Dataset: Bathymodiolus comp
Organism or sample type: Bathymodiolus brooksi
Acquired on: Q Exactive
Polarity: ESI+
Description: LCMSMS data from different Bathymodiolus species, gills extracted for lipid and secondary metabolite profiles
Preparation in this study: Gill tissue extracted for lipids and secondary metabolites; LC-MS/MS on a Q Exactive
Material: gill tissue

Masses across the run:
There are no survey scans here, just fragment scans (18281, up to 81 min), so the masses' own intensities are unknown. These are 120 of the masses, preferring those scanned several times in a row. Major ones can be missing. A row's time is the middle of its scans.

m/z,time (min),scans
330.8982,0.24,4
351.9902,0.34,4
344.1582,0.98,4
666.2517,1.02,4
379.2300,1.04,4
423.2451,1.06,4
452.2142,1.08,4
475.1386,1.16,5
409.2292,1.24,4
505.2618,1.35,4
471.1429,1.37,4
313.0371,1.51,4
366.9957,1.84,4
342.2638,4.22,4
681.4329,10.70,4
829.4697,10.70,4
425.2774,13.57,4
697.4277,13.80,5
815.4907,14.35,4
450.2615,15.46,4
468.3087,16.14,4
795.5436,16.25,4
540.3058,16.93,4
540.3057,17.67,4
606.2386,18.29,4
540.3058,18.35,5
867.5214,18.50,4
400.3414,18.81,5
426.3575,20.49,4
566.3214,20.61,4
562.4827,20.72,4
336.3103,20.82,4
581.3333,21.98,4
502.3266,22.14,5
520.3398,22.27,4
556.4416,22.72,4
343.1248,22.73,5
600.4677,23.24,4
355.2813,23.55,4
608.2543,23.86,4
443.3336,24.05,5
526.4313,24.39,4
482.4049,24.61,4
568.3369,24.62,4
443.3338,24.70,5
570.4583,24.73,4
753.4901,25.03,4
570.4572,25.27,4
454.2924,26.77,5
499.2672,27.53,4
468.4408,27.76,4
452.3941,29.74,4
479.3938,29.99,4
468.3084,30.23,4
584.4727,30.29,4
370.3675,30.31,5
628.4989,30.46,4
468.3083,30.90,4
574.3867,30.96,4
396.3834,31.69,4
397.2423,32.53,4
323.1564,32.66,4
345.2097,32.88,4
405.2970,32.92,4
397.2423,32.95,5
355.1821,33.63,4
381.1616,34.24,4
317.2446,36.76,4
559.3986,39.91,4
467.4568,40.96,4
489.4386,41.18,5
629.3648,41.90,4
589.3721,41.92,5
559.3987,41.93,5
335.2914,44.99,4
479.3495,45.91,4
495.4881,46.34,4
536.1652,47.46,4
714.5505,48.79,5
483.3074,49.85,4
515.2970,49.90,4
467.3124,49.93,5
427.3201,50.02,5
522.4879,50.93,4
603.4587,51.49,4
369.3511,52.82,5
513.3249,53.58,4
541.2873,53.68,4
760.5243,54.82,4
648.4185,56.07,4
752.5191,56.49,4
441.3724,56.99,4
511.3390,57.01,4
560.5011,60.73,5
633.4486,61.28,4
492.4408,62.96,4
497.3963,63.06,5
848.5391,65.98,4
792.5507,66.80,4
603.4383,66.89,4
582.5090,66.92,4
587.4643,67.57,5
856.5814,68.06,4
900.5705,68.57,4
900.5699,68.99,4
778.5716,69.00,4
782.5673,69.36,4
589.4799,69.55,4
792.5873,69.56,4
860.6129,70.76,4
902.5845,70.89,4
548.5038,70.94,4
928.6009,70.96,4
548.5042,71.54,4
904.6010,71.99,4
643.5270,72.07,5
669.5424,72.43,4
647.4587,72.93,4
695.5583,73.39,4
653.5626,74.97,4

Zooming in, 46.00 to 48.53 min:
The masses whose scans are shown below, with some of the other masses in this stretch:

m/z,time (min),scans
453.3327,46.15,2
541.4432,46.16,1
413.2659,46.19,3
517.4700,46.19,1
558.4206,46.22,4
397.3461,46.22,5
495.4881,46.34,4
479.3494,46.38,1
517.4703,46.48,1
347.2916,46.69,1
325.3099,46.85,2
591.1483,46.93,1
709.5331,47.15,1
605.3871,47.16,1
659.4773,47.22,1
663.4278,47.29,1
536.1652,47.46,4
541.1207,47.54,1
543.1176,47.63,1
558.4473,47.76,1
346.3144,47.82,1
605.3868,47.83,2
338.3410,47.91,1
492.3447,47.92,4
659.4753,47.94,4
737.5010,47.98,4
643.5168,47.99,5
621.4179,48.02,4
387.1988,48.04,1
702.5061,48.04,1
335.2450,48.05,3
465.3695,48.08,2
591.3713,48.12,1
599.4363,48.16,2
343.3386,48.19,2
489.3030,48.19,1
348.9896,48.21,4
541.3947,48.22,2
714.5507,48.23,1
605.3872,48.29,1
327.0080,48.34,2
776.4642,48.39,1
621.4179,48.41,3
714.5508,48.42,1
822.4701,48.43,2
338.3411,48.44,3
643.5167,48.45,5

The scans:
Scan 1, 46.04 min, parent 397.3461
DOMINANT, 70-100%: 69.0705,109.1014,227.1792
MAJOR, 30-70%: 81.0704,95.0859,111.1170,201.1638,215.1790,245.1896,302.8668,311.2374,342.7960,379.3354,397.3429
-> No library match. No formula scored well. Low-mass fragments fit 111.1170 C8H15+, 109.1014 C8H13+, 95.0859 C7H11+, 81.0704 C6H9+, 69.0705 C5H9+.

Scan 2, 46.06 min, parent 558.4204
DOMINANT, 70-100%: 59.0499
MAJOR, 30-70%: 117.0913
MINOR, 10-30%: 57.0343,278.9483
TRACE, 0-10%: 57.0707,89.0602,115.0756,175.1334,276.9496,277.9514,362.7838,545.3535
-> Assigned ions: 175.1334 C9H19O3+, 117.0913 C6H13O2+, 115.0756 C6H11O2+, 59.0499 C3H7O+, 57.0707 C4H9+, 57.0343 C3H5O+. Tentatively PPG (9), CC(O)COC(C)COC(C)COC(C)COC(C)COC(C)COC(C)COC(C)COC(C)CO (C27H56O10, [M+NH4]+). Likely class: Organooxygen compounds.
Structure candidates for C27H56O10 [M+NH4]+, most likely first: 0.57 PPG (9), CC(O)COC(C)COC(C)COC(C)COC(C)COC(C)COC(C)COC(C)COC(C)CO; 0.43 other

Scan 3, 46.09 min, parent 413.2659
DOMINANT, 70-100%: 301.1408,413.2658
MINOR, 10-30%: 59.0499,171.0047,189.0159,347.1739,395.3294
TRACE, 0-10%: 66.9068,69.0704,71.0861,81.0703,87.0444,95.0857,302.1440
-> Likely formula C24H38O4 ([M+Na]+, ion C24H38NaO4+).

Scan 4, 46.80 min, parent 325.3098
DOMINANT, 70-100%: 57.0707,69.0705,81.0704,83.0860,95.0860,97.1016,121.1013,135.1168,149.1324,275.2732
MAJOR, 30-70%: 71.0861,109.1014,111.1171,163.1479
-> Fragment formulas: 135.1168 C10H15+, 121.1013 C9H13+, 97.1016 C7H13+, 83.0860 C6H11+. Composition C21H41O2+; not identified further.

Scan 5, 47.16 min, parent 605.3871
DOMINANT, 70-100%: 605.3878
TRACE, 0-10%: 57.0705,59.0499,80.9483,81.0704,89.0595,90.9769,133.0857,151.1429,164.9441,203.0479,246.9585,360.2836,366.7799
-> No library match. No formula scored well. Low-mass fragments fit 89.0595 C4H9O2+, 81.0704 C6H9+, 57.0705 C4H9+.

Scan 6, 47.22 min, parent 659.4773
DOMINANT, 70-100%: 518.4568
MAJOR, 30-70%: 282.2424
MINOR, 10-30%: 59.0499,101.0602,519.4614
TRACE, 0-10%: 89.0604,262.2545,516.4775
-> Fragments: 518.4568 C33H60NO3+, 59.0499 C3H7O+. Probably PE-Cer 33:3;O3, C35H67N2O7P, as [M+H]+.

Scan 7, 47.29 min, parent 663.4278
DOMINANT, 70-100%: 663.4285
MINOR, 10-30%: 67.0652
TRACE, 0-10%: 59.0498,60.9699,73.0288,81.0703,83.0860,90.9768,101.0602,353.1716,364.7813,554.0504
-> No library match. No formula scored well. Low-mass fragments fit 101.0602 C5H9O2+, 83.0860 C6H11+, 81.0703 C6H9+, 73.0288 C3H5O2+, 59.0498 C3H7O+.

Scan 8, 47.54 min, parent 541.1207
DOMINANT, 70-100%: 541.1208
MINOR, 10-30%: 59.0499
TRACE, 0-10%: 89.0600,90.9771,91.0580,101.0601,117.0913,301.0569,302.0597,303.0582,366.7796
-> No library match. No formula scored well. Low-mass fragments fit 117.0913 C6H13O2+, 101.0601 C5H9O2+, 89.0600 C4H9O2+.

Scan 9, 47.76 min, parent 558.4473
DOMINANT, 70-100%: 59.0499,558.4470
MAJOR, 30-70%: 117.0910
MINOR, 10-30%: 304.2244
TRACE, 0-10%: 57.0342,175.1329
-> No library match. No formula scored well. Low-mass fragments fit 117.0910 C6H13O2+, 57.0342 C3H5O+.

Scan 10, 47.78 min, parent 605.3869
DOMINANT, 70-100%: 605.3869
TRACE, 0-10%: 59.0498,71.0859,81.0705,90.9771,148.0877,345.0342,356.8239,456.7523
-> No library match. No formula scored well. Low-mass fragments fit 148.0877 C8H10N3+, 81.0705 C6H9+, 71.0859 C5H11+, 59.0498 C3H7O+.

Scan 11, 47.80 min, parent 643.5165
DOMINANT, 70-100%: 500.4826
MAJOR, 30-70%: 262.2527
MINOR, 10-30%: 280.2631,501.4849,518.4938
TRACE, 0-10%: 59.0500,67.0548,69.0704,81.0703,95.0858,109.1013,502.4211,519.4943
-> Assigned product ions: 518.4938 C34H64NO2+, 500.4826 C34H62NO+, 109.1013 C8H13+, 95.0858 C7H11+, 81.0703 C6H9+, 59.0500 C3H7O+. [M+H]+ of C36H71N2O5P; a weak lead is CCCCCCCCCC=CCCC=CC(O)C(COP(=O)(O)CCN)NC(=O)CCCCCCCCCCCCCCC or something close to it. Likely class: Sphingolipids.
Structure candidates for C36H71N2O5P [M+H]+, most likely first: 0.38 CCCCCCCCCC=CCCC=CC(O)C(COP(=O)(O)CCN)NC(=O)CCCCCCCCCCCCCCC; 0.62 other

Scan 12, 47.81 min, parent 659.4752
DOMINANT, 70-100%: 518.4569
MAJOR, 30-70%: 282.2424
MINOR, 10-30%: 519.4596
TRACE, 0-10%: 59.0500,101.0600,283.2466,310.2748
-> Assigned product ions: 518.4569 C33H60NO3+, 310.2748 C19H36NO2+, 101.0600 C5H9O2+, 59.0500 C3H7O+. Probably PE-Cer 33:3;O3, C35H67N2O7P, as [M+H]+.

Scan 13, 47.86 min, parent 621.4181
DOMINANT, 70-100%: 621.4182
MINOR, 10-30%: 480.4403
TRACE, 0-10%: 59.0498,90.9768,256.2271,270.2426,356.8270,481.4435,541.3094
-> Composition C30H62NaO11+; not identified further. Another ion of the same compound would help confirm this.

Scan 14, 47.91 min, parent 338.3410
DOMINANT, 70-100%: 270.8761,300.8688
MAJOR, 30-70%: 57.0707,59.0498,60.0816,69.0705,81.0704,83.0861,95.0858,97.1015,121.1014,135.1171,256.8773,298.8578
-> Peaks explained: 135.1171 C10H15+, 83.0861 C6H11+, 57.0707 C4H9+. Composition C22H44NO+; not identified further.

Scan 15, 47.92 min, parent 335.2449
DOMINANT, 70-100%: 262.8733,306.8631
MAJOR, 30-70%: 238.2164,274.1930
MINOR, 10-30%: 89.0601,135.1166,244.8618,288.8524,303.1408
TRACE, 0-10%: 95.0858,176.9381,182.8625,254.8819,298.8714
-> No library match. No formula scored well. Low-mass fragments fit 95.0858 C7H11+, 89.0601 C4H9O2+.

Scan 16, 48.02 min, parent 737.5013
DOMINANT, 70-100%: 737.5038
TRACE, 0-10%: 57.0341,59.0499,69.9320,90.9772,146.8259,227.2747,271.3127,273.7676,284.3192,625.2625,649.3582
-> Tentative composition C36H74NaO13+. Another ion of the same compound would help confirm this.

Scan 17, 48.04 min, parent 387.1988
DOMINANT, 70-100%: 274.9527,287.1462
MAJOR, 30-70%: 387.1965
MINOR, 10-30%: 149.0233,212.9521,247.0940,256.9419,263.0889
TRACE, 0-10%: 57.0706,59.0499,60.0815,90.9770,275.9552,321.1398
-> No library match. No formula scored well. Low-mass fragments fit 149.0233 C8H5O3+.

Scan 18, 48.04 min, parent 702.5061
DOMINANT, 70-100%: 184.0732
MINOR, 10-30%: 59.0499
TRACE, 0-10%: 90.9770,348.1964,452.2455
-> Assigned ions: 348.1964 C23H26NO2+, 184.0732 C5H15NO4P+, 59.0499 C3H7O+. Level 3: PC 30:2 | C38H72NO8P | [M+H]+.

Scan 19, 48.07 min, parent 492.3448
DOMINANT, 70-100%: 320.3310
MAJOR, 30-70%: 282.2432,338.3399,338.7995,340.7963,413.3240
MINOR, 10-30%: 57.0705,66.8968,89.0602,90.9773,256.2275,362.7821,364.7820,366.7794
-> Composition C25H51NO6P+; not identified further. A better scan would help confirm this.

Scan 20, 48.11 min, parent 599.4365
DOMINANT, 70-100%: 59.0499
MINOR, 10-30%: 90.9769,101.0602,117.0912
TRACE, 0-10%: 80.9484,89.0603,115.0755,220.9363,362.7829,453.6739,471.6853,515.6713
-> [M+H]+ of C30H62O11; a weak lead is PPG (10), CC(O)COC(C)COC(C)COC(C)COC(C)COC(C)COC(C)COC(C)COC(C)COC(C)CO or something close to it. Another ion of the same compound would help confirm this.

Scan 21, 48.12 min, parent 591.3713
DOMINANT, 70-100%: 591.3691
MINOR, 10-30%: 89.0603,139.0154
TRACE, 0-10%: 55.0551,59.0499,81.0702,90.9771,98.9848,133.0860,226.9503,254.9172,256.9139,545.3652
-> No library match. No formula scored well. Low-mass fragments fit 133.0860 C6H13O3+, 89.0603 C4H9O2+, 81.0702 C6H9+.

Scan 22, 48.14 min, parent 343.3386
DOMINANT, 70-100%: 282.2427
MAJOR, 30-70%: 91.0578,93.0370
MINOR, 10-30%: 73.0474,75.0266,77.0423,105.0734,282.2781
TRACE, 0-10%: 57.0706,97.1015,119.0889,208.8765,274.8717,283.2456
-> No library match. No formula scored well. Low-mass fragments fit 97.1015 C7H13+.

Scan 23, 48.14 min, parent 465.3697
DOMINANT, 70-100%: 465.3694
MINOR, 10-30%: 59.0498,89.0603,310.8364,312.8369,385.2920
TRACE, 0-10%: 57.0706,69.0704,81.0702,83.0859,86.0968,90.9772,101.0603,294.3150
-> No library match. No formula scored well. Low-mass fragments fit 101.0603 C5H9O2+, 89.0603 C4H9O2+, 83.0859 C6H11+, 69.0704 C5H9+, 59.0498 C3H7O+.

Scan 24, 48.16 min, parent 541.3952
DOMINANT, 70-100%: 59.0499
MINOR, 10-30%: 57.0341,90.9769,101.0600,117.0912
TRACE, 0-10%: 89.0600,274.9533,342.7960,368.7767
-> Fragments: 117.0912 C6H13O2+, 101.0600 C5H9O2+, 89.0600 C4H9O2+, 59.0499 C3H7O+, 57.0341 C3H5O+. Tentatively PPG (9), CC(O)COC(C)COC(C)COC(C)COC(C)COC(C)COC(C)COC(C)COC(C)CO (C27H56O10, [M+H]+). Likely class: Organooxygen compounds.
Structure candidates for C27H56O10 [M+H]+, most likely first: 0.63 PPG (9), CC(O)COC(C)COC(C)COC(C)COC(C)COC(C)COC(C)COC(C)COC(C)CO; 0.37 other

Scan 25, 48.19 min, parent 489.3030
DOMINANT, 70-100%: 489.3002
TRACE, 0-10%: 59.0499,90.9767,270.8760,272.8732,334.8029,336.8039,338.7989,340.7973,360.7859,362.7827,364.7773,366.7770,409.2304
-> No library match. No formula scored well.

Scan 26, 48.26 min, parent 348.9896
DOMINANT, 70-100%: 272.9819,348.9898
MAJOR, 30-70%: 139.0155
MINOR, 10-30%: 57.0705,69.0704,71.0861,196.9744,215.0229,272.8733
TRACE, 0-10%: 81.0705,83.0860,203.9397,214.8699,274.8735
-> Assigned ions: 272.9819 C6H13Cl2NaO4P+, 69.0704 C5H9+, 57.0705 C4H9+. [M+Na]+ of C9H18Cl3O4P; probably Tris(1-chloro-2-propyl)phosphate, CC(CCl)OP(=O)(OC(C)CCl)OC(C)CCl or a near isomer. Likely class: Organic phosphoric acids and derivatives.
Structure candidates for C9H18Cl3O4P [M+Na]+, most likely first: 0.30 Tris(1-chloro-2-propyl)phosphate, CC(CCl)OP(=O)(OC(C)CCl)OC(C)CCl; 0.05 Tris(3-chloropropyl) phosphate, O=P(OCCCCl)(OCCCCl)OCCCCl; 0.04 bis(1-chloropropan-2-yl) 2-chloropropyl phosphate, CC(Cl)COP(=O)(OC(C)CCl)OC(C)CCl; 0.03 Tris(2-chloropropyl) phosphate, CC(Cl)COP(=O)(OCC(C)Cl)OCC(C)Cl; 0.58 other

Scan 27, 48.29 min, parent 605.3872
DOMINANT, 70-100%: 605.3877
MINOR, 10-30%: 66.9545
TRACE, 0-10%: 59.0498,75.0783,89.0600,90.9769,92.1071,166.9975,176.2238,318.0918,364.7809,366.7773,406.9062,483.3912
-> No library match. No formula scored well. Low-mass fragments fit 89.0600 C4H9O2+, 59.0498 C3H7O+.

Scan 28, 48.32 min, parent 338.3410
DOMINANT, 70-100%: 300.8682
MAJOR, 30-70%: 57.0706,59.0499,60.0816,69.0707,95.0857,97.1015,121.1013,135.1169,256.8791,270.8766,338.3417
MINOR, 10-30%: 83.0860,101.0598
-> Fragments: 135.1169 C10H15+, 95.0857 C7H11+, 69.0707 C5H9+, 60.0816 C3H10N+, 59.0499 C3H7O+, 57.0706 C4H9+. Composition C22H44NO+; not identified further.

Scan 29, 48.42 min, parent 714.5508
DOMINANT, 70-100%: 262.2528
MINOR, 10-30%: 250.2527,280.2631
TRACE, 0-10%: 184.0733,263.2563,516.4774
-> Fragment formulas: 262.2528 C18H32N+, 250.2527 C17H32N+. Probably HexCer 34:2;O3, C40H75NO9, as [M+H]+.

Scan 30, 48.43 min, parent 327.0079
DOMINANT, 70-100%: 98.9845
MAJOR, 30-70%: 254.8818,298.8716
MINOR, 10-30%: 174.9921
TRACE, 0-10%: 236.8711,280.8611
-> Tentative composition C9H19Cl3O4P+. Likely class: Organic phosphoric acids and derivatives.
Structure candidates for C9H18Cl3O4P [M+H]+, most likely first: 0.22 Tris(1-chloro-2-propyl)phosphate, CC(CCl)OP(=O)(OC(C)CCl)OC(C)CCl; 0.78 other

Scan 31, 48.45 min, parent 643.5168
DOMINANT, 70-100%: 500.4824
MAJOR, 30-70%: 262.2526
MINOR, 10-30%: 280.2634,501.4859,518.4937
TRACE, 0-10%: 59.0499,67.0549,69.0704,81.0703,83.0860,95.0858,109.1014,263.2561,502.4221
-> Fragments: 518.4937 C34H64NO2+, 500.4824 C34H62NO+, 280.2634 C18H34NO+, 95.0858 C7H11+. [M+H]+ of C36H71N2O5P; a weak lead is CCCCCCCCCC=CCCC=CC(O)C(COP(=O)(O)CCN)NC(=O)CCCCCCCCCCCCCCC or something close to it. Likely class: Sphingolipids.
Structure candidates for C36H71N2O5P [M+H]+, most likely first: 0.38 CCCCCCCCCC=CCCC=CC(O)C(COP(=O)(O)CCN)NC(=O)CCCCCCCCCCCCCCC; 0.62 other

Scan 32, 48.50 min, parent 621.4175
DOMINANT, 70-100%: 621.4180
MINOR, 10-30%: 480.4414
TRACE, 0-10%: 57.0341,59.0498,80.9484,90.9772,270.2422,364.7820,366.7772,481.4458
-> Composition C30H62NaO11+; not identified further. Another ion of the same compound would help confirm this.

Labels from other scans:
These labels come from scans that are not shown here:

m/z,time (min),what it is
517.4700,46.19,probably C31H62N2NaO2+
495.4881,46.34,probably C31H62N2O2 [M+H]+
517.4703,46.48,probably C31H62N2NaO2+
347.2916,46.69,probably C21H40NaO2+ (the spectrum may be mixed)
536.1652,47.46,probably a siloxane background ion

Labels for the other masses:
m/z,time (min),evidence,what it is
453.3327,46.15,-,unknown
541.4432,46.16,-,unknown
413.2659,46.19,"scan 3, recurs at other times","probably C24H38O4 [M+Na]+ (perhaps background, or a peak's tail)"
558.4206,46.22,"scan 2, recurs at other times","tentatively PPG (9), C27H56O10 [M+NH4]+, usually a lab contaminant (perhaps background, or a peak's tail)"
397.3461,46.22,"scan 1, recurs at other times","unknown (perhaps background, or a peak's tail)"
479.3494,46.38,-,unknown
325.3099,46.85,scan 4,C21H41O2+
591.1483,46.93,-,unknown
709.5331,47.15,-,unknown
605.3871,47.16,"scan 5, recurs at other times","unknown (perhaps background, or a peak's tail)"
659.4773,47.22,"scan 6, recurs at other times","likely PE-Cer 33:3;O3, C35H67N2O7P [M+H]+ (perhaps background, or a peak's tail)"
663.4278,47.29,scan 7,unknown
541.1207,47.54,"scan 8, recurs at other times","unknown (perhaps background, or a peak's tail)"
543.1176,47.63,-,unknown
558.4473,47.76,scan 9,unknown
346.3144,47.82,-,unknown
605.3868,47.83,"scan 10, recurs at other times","unknown (perhaps background, or a peak's tail)"
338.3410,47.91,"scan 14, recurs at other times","C22H44NO+ (perhaps background, or a peak's tail)"
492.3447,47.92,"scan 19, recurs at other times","probably C25H51NO6P+ (perhaps background, or a peak's tail)"
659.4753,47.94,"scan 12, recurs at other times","likely PE-Cer 33:3;O3, C35H67N2O7P [M+H]+ (perhaps background, or a peak's tail)"
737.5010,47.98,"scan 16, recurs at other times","tentatively C36H74NaO13+ (perhaps background, or a peak's tail)"
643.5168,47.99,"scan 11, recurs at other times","tentatively CCCCCCCCCC=CCCC=CC(O)C(COP(=O)(O)CCN)NC(=O)CCCCCCCCCCCCCCC or an isomer, C36H71N2O5P [M+H]+ (perhaps background, or a peak's tail)"
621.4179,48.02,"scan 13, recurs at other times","probably C30H62NaO11+ (perhaps background, or a peak's tail)"
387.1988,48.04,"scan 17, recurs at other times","unknown (perhaps background, or a peak's tail)"
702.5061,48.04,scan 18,"PC 30:2, C38H72NO8P [M+H]+"
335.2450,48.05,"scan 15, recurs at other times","unknown (perhaps background, or a peak's tail)"
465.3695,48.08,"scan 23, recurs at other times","unknown (perhaps background, or a peak's tail)"
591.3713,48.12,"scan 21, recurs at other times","unknown (perhaps background, or a peak's tail)"
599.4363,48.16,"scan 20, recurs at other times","tentatively PPG (10) or an isomer, C30H62O11 [M+H]+, usually a lab contaminant (perhaps background, or a peak's tail)"
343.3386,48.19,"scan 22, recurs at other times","unknown (perhaps background, or a peak's tail)"
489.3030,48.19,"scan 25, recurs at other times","unknown (perhaps background, or a peak's tail)"
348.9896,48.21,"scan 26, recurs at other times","likely Tris(1-chloro-2-propyl)phosphate or an isomer, C9H18Cl3O4P [M+Na]+, usually a lab contaminant (perhaps background, or a peak's tail)"
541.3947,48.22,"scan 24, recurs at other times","tentatively PPG (9), C27H56O10 [M+H]+, usually a lab contaminant (perhaps background, or a peak's tail)"
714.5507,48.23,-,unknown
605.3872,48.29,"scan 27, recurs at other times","unknown (perhaps background, or a peak's tail)"
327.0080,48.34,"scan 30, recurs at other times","tentatively C9H19Cl3O4P+ (perhaps background, or a peak's tail)"
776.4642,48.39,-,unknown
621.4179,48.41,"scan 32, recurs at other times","probably C30H62NaO11+ (perhaps background, or a peak's tail)"
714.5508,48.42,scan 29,"likely HexCer 34:2;O3, C40H75NO9 [M+H]+"
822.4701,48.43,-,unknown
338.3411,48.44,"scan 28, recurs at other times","C22H44NO+ (perhaps background, or a peak's tail)"
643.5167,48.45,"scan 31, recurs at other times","tentatively CCCCCCCCCC=CCCC=CC(O)C(COP(=O)(O)CCN)NC(=O)CCCCCCCCCCCCCCC or an isomer, C36H71N2O5P [M+H]+ (perhaps background, or a peak's tail)"